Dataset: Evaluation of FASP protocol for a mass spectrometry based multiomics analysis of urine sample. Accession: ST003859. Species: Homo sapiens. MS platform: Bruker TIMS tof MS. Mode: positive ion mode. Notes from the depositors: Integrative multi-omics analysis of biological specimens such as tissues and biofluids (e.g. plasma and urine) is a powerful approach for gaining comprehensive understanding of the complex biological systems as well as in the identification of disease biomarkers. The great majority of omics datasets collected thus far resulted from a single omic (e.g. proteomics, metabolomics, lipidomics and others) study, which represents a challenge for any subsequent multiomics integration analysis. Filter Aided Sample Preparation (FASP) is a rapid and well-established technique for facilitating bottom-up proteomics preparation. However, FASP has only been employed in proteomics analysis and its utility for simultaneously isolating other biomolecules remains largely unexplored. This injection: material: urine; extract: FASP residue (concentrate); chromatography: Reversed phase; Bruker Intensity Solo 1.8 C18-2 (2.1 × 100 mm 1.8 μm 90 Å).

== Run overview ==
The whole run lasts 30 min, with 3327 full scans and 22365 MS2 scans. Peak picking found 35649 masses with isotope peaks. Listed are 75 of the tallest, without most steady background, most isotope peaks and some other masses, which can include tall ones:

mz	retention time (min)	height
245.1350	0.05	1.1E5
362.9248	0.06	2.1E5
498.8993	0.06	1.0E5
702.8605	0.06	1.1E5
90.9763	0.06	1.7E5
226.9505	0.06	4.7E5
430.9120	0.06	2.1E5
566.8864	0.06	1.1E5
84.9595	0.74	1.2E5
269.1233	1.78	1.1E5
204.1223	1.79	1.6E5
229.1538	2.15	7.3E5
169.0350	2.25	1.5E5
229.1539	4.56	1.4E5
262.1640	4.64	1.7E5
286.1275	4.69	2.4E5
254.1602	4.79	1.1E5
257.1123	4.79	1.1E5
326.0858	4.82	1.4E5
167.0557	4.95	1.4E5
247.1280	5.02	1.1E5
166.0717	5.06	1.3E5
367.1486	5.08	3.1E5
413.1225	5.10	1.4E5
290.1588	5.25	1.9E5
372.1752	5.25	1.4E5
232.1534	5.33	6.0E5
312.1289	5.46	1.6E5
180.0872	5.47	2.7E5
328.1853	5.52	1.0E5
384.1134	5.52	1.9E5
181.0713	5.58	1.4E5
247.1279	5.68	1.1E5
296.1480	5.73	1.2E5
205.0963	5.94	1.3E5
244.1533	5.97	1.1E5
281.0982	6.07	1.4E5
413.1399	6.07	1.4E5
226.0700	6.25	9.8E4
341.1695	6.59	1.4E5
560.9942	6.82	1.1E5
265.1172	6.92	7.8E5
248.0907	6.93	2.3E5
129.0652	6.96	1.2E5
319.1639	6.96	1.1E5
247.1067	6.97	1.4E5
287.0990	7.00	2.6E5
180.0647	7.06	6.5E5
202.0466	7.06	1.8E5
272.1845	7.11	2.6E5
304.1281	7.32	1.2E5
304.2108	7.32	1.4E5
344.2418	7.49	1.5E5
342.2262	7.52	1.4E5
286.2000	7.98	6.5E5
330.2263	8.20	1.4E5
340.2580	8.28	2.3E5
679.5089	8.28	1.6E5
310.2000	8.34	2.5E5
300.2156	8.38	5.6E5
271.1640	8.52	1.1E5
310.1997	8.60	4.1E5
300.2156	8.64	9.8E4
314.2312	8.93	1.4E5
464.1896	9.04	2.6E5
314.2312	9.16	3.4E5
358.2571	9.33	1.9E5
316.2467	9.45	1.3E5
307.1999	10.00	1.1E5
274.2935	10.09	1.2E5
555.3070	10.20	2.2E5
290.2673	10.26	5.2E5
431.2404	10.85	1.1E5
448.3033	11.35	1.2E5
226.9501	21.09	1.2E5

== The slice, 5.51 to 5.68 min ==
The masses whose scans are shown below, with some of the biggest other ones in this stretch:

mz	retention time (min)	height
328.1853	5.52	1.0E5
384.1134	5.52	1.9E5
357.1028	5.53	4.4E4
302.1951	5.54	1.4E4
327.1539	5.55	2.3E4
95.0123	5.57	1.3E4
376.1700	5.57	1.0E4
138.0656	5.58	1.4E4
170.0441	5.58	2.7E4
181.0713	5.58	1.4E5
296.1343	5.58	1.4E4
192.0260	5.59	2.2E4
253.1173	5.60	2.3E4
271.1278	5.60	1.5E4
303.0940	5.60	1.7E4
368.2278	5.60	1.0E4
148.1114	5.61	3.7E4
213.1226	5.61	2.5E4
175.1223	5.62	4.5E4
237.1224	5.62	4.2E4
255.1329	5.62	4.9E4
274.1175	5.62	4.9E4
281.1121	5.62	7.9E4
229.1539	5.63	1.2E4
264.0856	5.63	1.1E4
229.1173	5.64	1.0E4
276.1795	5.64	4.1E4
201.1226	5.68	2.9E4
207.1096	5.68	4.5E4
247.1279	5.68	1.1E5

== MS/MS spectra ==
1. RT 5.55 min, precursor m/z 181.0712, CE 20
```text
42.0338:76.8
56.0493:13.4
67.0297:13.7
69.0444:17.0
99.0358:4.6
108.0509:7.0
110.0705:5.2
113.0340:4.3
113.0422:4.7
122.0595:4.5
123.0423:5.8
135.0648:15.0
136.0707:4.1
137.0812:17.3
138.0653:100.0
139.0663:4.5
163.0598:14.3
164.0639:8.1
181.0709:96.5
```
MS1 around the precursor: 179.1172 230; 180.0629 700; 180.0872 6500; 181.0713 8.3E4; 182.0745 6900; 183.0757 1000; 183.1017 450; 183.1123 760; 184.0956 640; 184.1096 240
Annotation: Tentative: Theobromine (C7H8N4O2, [M+H]+), Cn1cnc2c1c(=O)[nH]c(=O)n2C, or a close isomer. Compound class: Organoheterocyclic compounds / Imidazopyrimidines.
Fragment ions: 42.0338: C2H4N+; 56.0493: C3H6N+; 67.0297: C3H3N2+; 69.0444: C3H5N2+; 110.0705: C5H8N3+ loss of C2HNO2; 113.0340: C4H5N2O2+ loss of C3H4N2; 137.0812: C6H9N4+ loss of CO2; 138.0653: C6H8N3O+ loss of HNCO; 181.0709: precursor

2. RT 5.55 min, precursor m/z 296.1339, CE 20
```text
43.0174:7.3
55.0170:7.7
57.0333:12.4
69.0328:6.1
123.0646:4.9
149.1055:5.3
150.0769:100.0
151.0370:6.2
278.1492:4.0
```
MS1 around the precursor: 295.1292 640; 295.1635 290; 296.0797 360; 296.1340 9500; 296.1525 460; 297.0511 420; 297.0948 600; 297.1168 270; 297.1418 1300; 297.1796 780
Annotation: C12H18N5O4+; most likely C12H17N5O4 as [M+H]+. No structure assigned. (p = 0.81). Class: Purine nucleosides.
Fragment ions: 43.0174: C2H3O+; 55.0170: C3H3O+; 57.0333: C3H5O+; 69.0328: C4H5O+; 123.0646: C4H11O4+; 150.0769: C6H8N5+
Ranked candidates for C12H17N5O4 [M+H]+: N(6),2'-O-dimethyladenosine, CNc1ncnc2c1ncn2C1OC(CO)C(O)C1OC 0.37; COC1C(O)C(CO)OC1n1cnc2c(=N)n(C)cnc21 0.07; not listed 0.56

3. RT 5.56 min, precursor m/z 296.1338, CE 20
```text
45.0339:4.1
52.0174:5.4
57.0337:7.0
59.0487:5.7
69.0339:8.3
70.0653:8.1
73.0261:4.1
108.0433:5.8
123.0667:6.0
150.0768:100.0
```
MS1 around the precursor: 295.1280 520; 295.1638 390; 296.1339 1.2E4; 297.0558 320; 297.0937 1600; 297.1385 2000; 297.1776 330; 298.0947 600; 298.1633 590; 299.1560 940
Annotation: C12H18N5O4+; most likely C12H17N5O4 as [M+H]+. No structure assigned. (p = 0.97).
Fragment ions: 45.0339: C2H5O+; 52.0174: C3H2N+; 57.0337: C3H5O+; 59.0487: C3H7O+; 69.0339: C4H5O+; 70.0653: C4H8N+; 108.0433: C6H6NO+; 123.0667: C5H7N4+; 150.0768: C6H8N5+

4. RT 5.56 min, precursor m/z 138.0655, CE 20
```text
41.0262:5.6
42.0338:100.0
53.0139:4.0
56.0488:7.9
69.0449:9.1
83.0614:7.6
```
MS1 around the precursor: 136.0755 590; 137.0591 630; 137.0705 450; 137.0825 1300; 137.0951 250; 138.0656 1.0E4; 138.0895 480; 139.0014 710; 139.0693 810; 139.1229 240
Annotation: Appears at about the same time as scan 1, whose fragments include this mass, so it may be a piece broken off in the ion source. Going by this scan only: Composition C6H8N3O+; not identified further. (p = 1.00).
Fragment ions: 42.0338: C2H4N+ loss of C4H4N2O; 53.0139: C2HN2+ loss of C4H7NO; 56.0488: C3H6N+ loss of C3H2N2O; 69.0449: C3H5N2+ loss of C3H3NO

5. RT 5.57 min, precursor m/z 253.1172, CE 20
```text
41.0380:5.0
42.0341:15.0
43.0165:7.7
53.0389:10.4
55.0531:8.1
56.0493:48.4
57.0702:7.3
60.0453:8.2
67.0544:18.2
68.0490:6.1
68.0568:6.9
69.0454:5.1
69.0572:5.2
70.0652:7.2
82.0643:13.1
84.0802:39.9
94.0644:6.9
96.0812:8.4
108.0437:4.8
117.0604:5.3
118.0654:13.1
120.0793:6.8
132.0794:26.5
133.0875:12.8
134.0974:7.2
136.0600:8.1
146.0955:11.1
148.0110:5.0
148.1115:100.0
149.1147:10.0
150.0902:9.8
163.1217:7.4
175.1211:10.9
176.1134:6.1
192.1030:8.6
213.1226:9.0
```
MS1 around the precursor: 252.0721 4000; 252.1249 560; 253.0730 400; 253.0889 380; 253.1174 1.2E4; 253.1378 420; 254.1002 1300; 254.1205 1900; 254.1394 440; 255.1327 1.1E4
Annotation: C12H17N2O4+; most likely C12H16N2O4 as [M+H]+. No structure assigned. (p = 0.80).
Fragment ions: 41.0380: C3H5+; 42.0341: C2H4N+; 53.0389: C4H5+; 55.0531: C4H7+; 56.0493: C3H6N+; 57.0702: C4H9+; 67.0544: C5H7+; 68.0490: C4H6N+; 69.0454: C3H5N2+; 70.0652: C4H8N+; 82.0643: C5H8N+; 84.0802: C5H10N+; 94.0644: C6H8N+; 96.0812: C6H10N+; 108.0437: C6H6NO+; 118.0654: C8H8N+; 120.0793: C8H10N+; 132.0794: C9H10N+; 133.0875: C9H11N+•; 136.0600: C4H10NO4+; 146.0955: C10H12N+; 148.1115: C10H14N+; 150.0902: C9H12NO+; 163.1217: C10H15N2+ loss of C2H2O4

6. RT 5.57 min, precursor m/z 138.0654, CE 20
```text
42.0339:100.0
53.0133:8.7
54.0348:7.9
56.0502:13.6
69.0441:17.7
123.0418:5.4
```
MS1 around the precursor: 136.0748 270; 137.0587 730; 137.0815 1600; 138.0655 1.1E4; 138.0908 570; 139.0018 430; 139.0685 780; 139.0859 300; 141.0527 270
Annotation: Comes out with scan 1, whose fragments include this mass, so it may be a piece formed before the scan. Going by this scan only: C6H8N3O+; most likely C6H7N3O as [M+H]+. No structure assigned. (p = 0.94).
Fragment ions: 42.0339: C2H4N+ loss of C4H4N2O; 53.0133: C2HN2+ loss of C4H7NO; 56.0502: C3H6N+ loss of C3H2N2O; 69.0441: C3H5N2+ loss of C3H3NO

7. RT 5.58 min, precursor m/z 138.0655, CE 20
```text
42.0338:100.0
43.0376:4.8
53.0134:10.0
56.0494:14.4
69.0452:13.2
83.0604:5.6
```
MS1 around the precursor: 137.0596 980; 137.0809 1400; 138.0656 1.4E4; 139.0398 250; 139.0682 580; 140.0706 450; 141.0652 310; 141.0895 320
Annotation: Comes out with scan 1, whose fragments include this mass, so it may be a piece formed before the scan. From this scan alone: C6H8N3O+; most likely C6H7N3O as [M+H]+. No structure assigned. (p = 0.93).
Fragment ions: 42.0338: C2H4N+ loss of C4H4N2O; 53.0134: C2HN2+ loss of C4H7NO; 56.0494: C3H6N+ loss of C3H2N2O; 69.0452: C3H5N2+ loss of C3H3NO; 83.0604: C4H7N2+ loss of C2HNO

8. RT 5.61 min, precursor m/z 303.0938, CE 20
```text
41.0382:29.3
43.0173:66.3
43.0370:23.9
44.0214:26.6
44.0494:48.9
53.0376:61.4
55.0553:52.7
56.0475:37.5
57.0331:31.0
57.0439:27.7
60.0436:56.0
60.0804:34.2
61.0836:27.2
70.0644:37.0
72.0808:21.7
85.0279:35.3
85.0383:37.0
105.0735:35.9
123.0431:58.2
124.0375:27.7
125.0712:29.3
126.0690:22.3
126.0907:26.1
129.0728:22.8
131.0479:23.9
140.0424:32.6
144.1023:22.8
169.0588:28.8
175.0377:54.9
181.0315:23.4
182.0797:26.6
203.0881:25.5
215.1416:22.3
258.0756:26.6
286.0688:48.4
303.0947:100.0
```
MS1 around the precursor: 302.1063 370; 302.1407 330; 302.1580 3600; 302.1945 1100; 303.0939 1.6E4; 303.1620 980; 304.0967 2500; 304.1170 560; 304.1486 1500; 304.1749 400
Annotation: C13H16N2NaO5+; most likely C13H16N2O5 as [M+Na]+. No structure assigned. (p = 0.93). Class: Carboxylic acids and derivatives. This ion alone may not settle the call.
Fragment ions: 41.0382: C3H5+; 43.0173: C2H3O+; 44.0494: C2H6N+; 53.0376: C4H5+; 57.0331: C3H5O+; 57.0439: C2H5N2+; 60.0436: C2H6NO+; 60.0804: C3H10N+; 70.0644: C4H8N+; 72.0808: C4H10N+; 85.0279: C4H5O2+; 123.0431: C7H7O2+; 125.0712: C6H9N2O+; 126.0907: C7H12NO+; 131.0479: C9H7O+; 144.1023: C7H14NO2+; 175.0377: C10H7O3+; 182.0797: C9H12NO3+; 303.0947: precursor

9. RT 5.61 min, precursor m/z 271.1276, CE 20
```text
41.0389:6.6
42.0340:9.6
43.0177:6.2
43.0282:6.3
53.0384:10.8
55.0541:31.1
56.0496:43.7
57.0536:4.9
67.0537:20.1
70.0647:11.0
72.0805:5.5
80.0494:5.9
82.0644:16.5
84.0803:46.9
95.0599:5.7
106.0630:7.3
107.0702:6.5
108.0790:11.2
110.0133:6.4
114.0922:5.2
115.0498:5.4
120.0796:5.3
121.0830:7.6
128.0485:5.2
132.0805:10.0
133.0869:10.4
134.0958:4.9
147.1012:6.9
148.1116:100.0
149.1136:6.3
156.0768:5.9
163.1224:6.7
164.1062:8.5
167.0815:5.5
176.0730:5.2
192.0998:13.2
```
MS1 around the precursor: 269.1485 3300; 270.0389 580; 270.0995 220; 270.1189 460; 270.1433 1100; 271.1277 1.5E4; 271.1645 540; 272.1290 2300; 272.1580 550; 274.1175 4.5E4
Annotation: Best ion formula, uncertain: C12H19N2O5+. (p = 0.52).
Fragment ions: 41.0389: C3H5+; 42.0340: C2H4N+; 43.0177: C2H3O+; 53.0384: C4H5+; 55.0541: C4H7+; 56.0496: C3H6N+; 67.0537: C5H7+; 70.0647: C4H8N+; 72.0805: C4H10N+; 80.0494: C5H6N+; 82.0644: C5H8N+; 84.0803: C5H10N+; 95.0599: C5H7N2+; 107.0702: C4H11O3+; 115.0498: C4H7N2O2+; 120.0796: C8H10N+; 128.0485: C9H6N+; 132.0805: C9H10N+; 134.0958: C9H12N+; 147.1012: C7H15O3+; 148.1116: C10H14N+; 163.1224: C10H15N2+; 164.1062: C10H14NO+; 167.0815: C8H11N2O2+

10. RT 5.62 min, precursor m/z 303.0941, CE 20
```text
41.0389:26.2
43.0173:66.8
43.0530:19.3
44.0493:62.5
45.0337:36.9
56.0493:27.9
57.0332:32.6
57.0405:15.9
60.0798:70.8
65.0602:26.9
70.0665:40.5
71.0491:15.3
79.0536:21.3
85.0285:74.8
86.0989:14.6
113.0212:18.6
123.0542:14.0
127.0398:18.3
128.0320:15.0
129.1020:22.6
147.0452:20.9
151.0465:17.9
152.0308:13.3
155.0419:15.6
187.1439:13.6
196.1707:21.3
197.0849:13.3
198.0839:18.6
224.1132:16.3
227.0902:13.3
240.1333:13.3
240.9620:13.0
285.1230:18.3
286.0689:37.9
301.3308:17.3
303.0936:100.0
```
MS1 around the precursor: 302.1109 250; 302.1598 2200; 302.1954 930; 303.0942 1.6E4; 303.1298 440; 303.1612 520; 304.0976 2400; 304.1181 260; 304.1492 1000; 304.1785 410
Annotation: C13H16N2NaO5+; most likely C13H16N2O5 as [M+Na]+. No structure assigned. (p = 0.93). Class: Carboxylic acids and derivatives. This ion alone may not settle the call.
Fragment ions: 41.0389: C3H5+; 43.0173: C2H3O+; 44.0493: C2H6N+; 45.0337: C2H5O+; 56.0493: C3H6N+; 57.0332: C3H5O+; 60.0798: C3H10N+; 71.0491: C4H7O+; 79.0536: C6H7+; 85.0285: C4H5O2+; 113.0212: C3H6NaO3+; 123.0542: C6H7N2O+; 128.0320: C3H7NNaO3+; 129.1020: C6H13N2O+; 151.0465: C5H8N2NaO2+; 152.0308: C5H7NNaO3+; 155.0419: C4H8N2NaO3+; 227.0902: C11H15O5+ loss of C2HN2Na; 303.0936: precursor

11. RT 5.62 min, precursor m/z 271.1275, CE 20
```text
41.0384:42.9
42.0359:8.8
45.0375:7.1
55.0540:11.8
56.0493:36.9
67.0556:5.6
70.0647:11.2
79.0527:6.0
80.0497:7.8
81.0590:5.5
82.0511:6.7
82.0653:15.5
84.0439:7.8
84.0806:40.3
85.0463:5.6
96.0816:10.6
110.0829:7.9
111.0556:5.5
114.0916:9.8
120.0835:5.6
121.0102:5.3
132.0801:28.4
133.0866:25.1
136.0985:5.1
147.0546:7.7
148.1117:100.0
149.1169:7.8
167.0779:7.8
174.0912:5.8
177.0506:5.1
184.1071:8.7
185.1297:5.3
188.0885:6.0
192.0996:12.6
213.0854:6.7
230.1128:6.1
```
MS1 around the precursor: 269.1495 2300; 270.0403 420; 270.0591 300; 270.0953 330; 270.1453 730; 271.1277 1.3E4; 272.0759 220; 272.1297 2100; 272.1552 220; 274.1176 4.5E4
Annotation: Best ion formula, uncertain: C12H19N2O5+. This ion alone may not settle the call. (p = 0.81).
Fragment ions: 41.0384: C3H5+; 55.0540: C4H7+; 56.0493: C3H6N+; 70.0647: C4H8N+; 80.0497: C5H6N+; 82.0653: C5H8N+; 84.0439: C4H6NO+; 84.0806: C5H10N+; 111.0556: C5H7N2O+; 114.0916: C6H12NO+; 132.0801: C9H10N+; 147.0546: C8H7N2O+; 148.1117: C10H14N+; 174.0912: C11H12NO+; 177.0506: C5H9N2O5+ loss of C7H10; 213.0854: C9H13N2O4+ loss of C3H6O

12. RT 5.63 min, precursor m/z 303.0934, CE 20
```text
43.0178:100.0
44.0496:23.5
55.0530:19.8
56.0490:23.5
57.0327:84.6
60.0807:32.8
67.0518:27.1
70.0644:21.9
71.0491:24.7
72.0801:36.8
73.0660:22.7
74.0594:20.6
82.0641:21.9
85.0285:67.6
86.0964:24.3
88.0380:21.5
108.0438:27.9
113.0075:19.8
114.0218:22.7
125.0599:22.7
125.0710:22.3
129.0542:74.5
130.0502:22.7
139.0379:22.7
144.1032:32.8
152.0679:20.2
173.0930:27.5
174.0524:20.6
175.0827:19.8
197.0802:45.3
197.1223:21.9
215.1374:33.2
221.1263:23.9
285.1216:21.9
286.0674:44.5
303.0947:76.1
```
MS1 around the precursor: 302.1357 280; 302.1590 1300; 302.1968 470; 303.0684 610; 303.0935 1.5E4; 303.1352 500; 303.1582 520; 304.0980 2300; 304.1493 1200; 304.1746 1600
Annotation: C13H16N2NaO5+; most likely C13H16N2O5 as [M+Na]+. No structure assigned. (p = 0.93). Class: Carboxylic acids and derivatives. This ion alone may not settle the call.
Fragment ions: 43.0178: C2H3O+; 44.0496: C2H6N+; 55.0530: C4H7+; 56.0490: C3H6N+; 57.0327: C3H5O+; 60.0807: C3H10N+; 70.0644: C4H8N+; 71.0491: C4H7O+; 72.0801: C4H10N+; 74.0594: C3H8NO+; 82.0641: C5H8N+; 85.0285: C4H5O2+; 86.0964: C5H12N+; 88.0380: C3H6NO2+; 108.0438: C6H6NO+; 125.0599: C7H9O2+; 125.0710: C6H9N2O+; 129.0542: C6H9O3+; 130.0502: C5H8NO3+; 139.0379: C7H7O3+; 152.0679: C6H11NNaO2+; 173.0930: C10H14NaO+; 174.0524: C8H9NNaO2+; 175.0827: C8H12N2NaO+; 197.0802: C10H13O4+; 286.0674: C13H13NNaO5+ loss of NH3; 303.0947: precursor

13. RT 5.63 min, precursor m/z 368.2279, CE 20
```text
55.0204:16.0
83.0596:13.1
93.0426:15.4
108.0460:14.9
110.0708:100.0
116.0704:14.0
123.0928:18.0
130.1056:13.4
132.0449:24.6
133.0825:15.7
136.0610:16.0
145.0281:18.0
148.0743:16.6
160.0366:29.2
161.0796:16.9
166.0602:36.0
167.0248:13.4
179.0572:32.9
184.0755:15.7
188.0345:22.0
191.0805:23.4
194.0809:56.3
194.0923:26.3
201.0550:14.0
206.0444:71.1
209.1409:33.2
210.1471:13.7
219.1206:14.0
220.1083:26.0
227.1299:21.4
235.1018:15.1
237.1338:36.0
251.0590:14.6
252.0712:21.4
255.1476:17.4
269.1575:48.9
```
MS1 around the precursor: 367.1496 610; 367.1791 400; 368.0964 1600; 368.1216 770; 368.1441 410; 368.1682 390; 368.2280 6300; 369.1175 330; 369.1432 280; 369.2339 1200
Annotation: Best ion formula, uncertain: C17H30N5O4+. This spectrum alone may not be enough to confirm it. (p = 0.63).
Fragment ions: 83.0596: C4H7N2+; 110.0708: C5H8N3+; 116.0704: C5H10NO2+; 136.0610: C5H6N5+; 145.0281: C9H5O2+; 148.0743: C9H10NO+; 160.0366: C7H4N4O+•; 161.0796: C7H13O4+; 166.0602: C7H8N3O2+; 179.0572: C9H9NO3+•; 184.0755: C12H10NO+; 191.0805: C10H11N2O2+; 194.0809: C10H12NO3+; 194.0923: C9H12N3O2+; 209.1409: C12H19NO2+•; 220.1083: C13H16O3+•; 227.1299: C15H17NO+•; 237.1338: C11H17N4O2+; 255.1476: C16H19N2O+

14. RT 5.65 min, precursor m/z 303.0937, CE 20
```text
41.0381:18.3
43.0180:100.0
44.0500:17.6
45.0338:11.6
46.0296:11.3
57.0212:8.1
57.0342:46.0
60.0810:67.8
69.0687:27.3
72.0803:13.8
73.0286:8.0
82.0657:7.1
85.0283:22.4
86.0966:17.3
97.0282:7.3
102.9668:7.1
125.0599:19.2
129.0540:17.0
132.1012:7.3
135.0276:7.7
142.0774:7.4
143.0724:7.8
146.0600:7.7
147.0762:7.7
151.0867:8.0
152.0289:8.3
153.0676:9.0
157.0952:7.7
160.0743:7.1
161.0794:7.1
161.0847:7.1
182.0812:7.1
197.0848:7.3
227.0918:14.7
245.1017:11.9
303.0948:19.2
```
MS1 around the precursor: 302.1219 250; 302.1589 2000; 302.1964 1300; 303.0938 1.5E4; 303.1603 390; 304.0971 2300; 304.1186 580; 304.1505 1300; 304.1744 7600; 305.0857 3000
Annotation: C13H16N2NaO5+; most likely C13H16N2O5 as [M+Na]+. No structure assigned. (p = 0.93). Class: Carboxylic acids and derivatives. This ion alone may not settle the call.
Fragment ions: 41.0381: C3H5+; 43.0180: C2H3O+; 44.0500: C2H6N+; 45.0338: C2H5O+; 57.0342: C3H5O+; 60.0810: C3H10N+; 69.0687: C5H9+; 72.0803: C4H10N+; 73.0286: C3H5O2+; 82.0657: C5H8N+; 85.0283: C4H5O2+; 86.0966: C5H12N+; 97.0282: C5H5O2+; 125.0599: C7H9O2+; 129.0540: C6H9O3+; 135.0276: C4H7O5+; 146.0600: C9H8NO+; 147.0762: C5H11N2O3+; 151.0867: C8H11N2O+; 160.0743: C10H10NO+; 161.0794: C7H13O4+; 182.0812: C9H12NO3+; 245.1017: C12H16NNaO3+•; 303.0948: precursor

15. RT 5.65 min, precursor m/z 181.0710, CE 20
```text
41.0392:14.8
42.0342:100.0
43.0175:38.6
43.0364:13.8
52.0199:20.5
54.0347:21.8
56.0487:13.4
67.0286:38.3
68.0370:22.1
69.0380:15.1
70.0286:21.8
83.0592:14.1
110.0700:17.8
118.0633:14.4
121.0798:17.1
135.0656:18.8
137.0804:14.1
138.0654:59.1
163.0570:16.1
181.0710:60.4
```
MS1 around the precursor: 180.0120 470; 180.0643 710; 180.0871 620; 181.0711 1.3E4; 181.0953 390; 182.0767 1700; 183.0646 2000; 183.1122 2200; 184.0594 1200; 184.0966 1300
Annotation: [M+H]+ of C7H8N4O2; a weak lead is Theobromine, Cn1cnc2c1c(=O)[nH]c(=O)n2C or something close to it. (p = 0.61). Class: Imidazopyrimidines.
Fragment ions: 41.0392: C3H5+; 42.0342: C2H4N+; 43.0175: C2H3O+; 56.0487: C3H6N+; 67.0286: C3H3N2+; 70.0286: C3H4NO+; 83.0592: C4H7N2+ loss of C3H2N2O2; 110.0700: C5H8N3+ loss of C2HNO2; 135.0656: C6H7N4+ loss of CH2O2; 138.0654: C6H8N3O+ loss of HNCO; 181.0710: precursor
Ranked candidates for C7H8N4O2 [M+H]+: Theobromine, Cn1cnc2c1c(=O)[nH]c(=O)n2C 0.46; Paraxanthine, Cn1c(O)nc2ncn(C)c2c1=O 0.07; not listed 0.47

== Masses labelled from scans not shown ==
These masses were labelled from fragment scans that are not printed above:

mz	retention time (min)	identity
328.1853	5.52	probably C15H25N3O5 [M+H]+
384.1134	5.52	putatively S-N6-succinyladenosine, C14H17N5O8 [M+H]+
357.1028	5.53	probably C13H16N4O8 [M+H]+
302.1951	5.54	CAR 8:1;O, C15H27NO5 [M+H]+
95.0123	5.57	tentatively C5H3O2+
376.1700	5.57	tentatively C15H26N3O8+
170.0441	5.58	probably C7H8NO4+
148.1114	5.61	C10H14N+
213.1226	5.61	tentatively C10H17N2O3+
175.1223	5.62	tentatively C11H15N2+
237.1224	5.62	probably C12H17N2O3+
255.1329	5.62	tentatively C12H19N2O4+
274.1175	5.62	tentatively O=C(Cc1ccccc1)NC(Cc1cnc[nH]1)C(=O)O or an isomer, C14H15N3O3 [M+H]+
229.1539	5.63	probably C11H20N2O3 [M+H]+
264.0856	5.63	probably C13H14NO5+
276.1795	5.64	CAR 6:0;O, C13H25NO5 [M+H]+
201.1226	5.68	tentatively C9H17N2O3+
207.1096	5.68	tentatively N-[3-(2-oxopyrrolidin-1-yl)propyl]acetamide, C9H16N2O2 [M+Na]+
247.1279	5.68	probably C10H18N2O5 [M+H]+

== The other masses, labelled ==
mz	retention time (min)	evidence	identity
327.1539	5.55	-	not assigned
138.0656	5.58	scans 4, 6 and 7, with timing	C6H8N3O+, probably an in-source fragment of the molecule that gives 181.0713 (tentatively Theobromine or an isomer)
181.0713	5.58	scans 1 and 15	tentatively Theobromine or an isomer, C7H8N4O2 [M+H]+
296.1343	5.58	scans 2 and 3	probably C12H17N5O4 [M+H]+
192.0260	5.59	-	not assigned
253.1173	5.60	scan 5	probably C12H16N2O4 [M+H]+
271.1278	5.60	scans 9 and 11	tentatively C12H19N2O5+
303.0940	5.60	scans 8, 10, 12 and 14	probably C13H16N2O5 [M+Na]+
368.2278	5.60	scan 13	tentatively C17H30N5O4+
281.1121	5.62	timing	probably [M+H]+ of the molecule that gives 303.0940 (C13H16N2O5)
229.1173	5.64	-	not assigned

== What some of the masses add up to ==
- At 5.58 min, 2 masses probably come from one molecule, tentatively Theobromine or an isomer (C7H8N4O2): 181.0713 [M+H]+ and 138.0656 fragment.
- At 5.60 min, 2 masses probably come from one molecule, C13H16N2O5: 303.0940 [M+Na]+ and 281.1121 [M+H]+.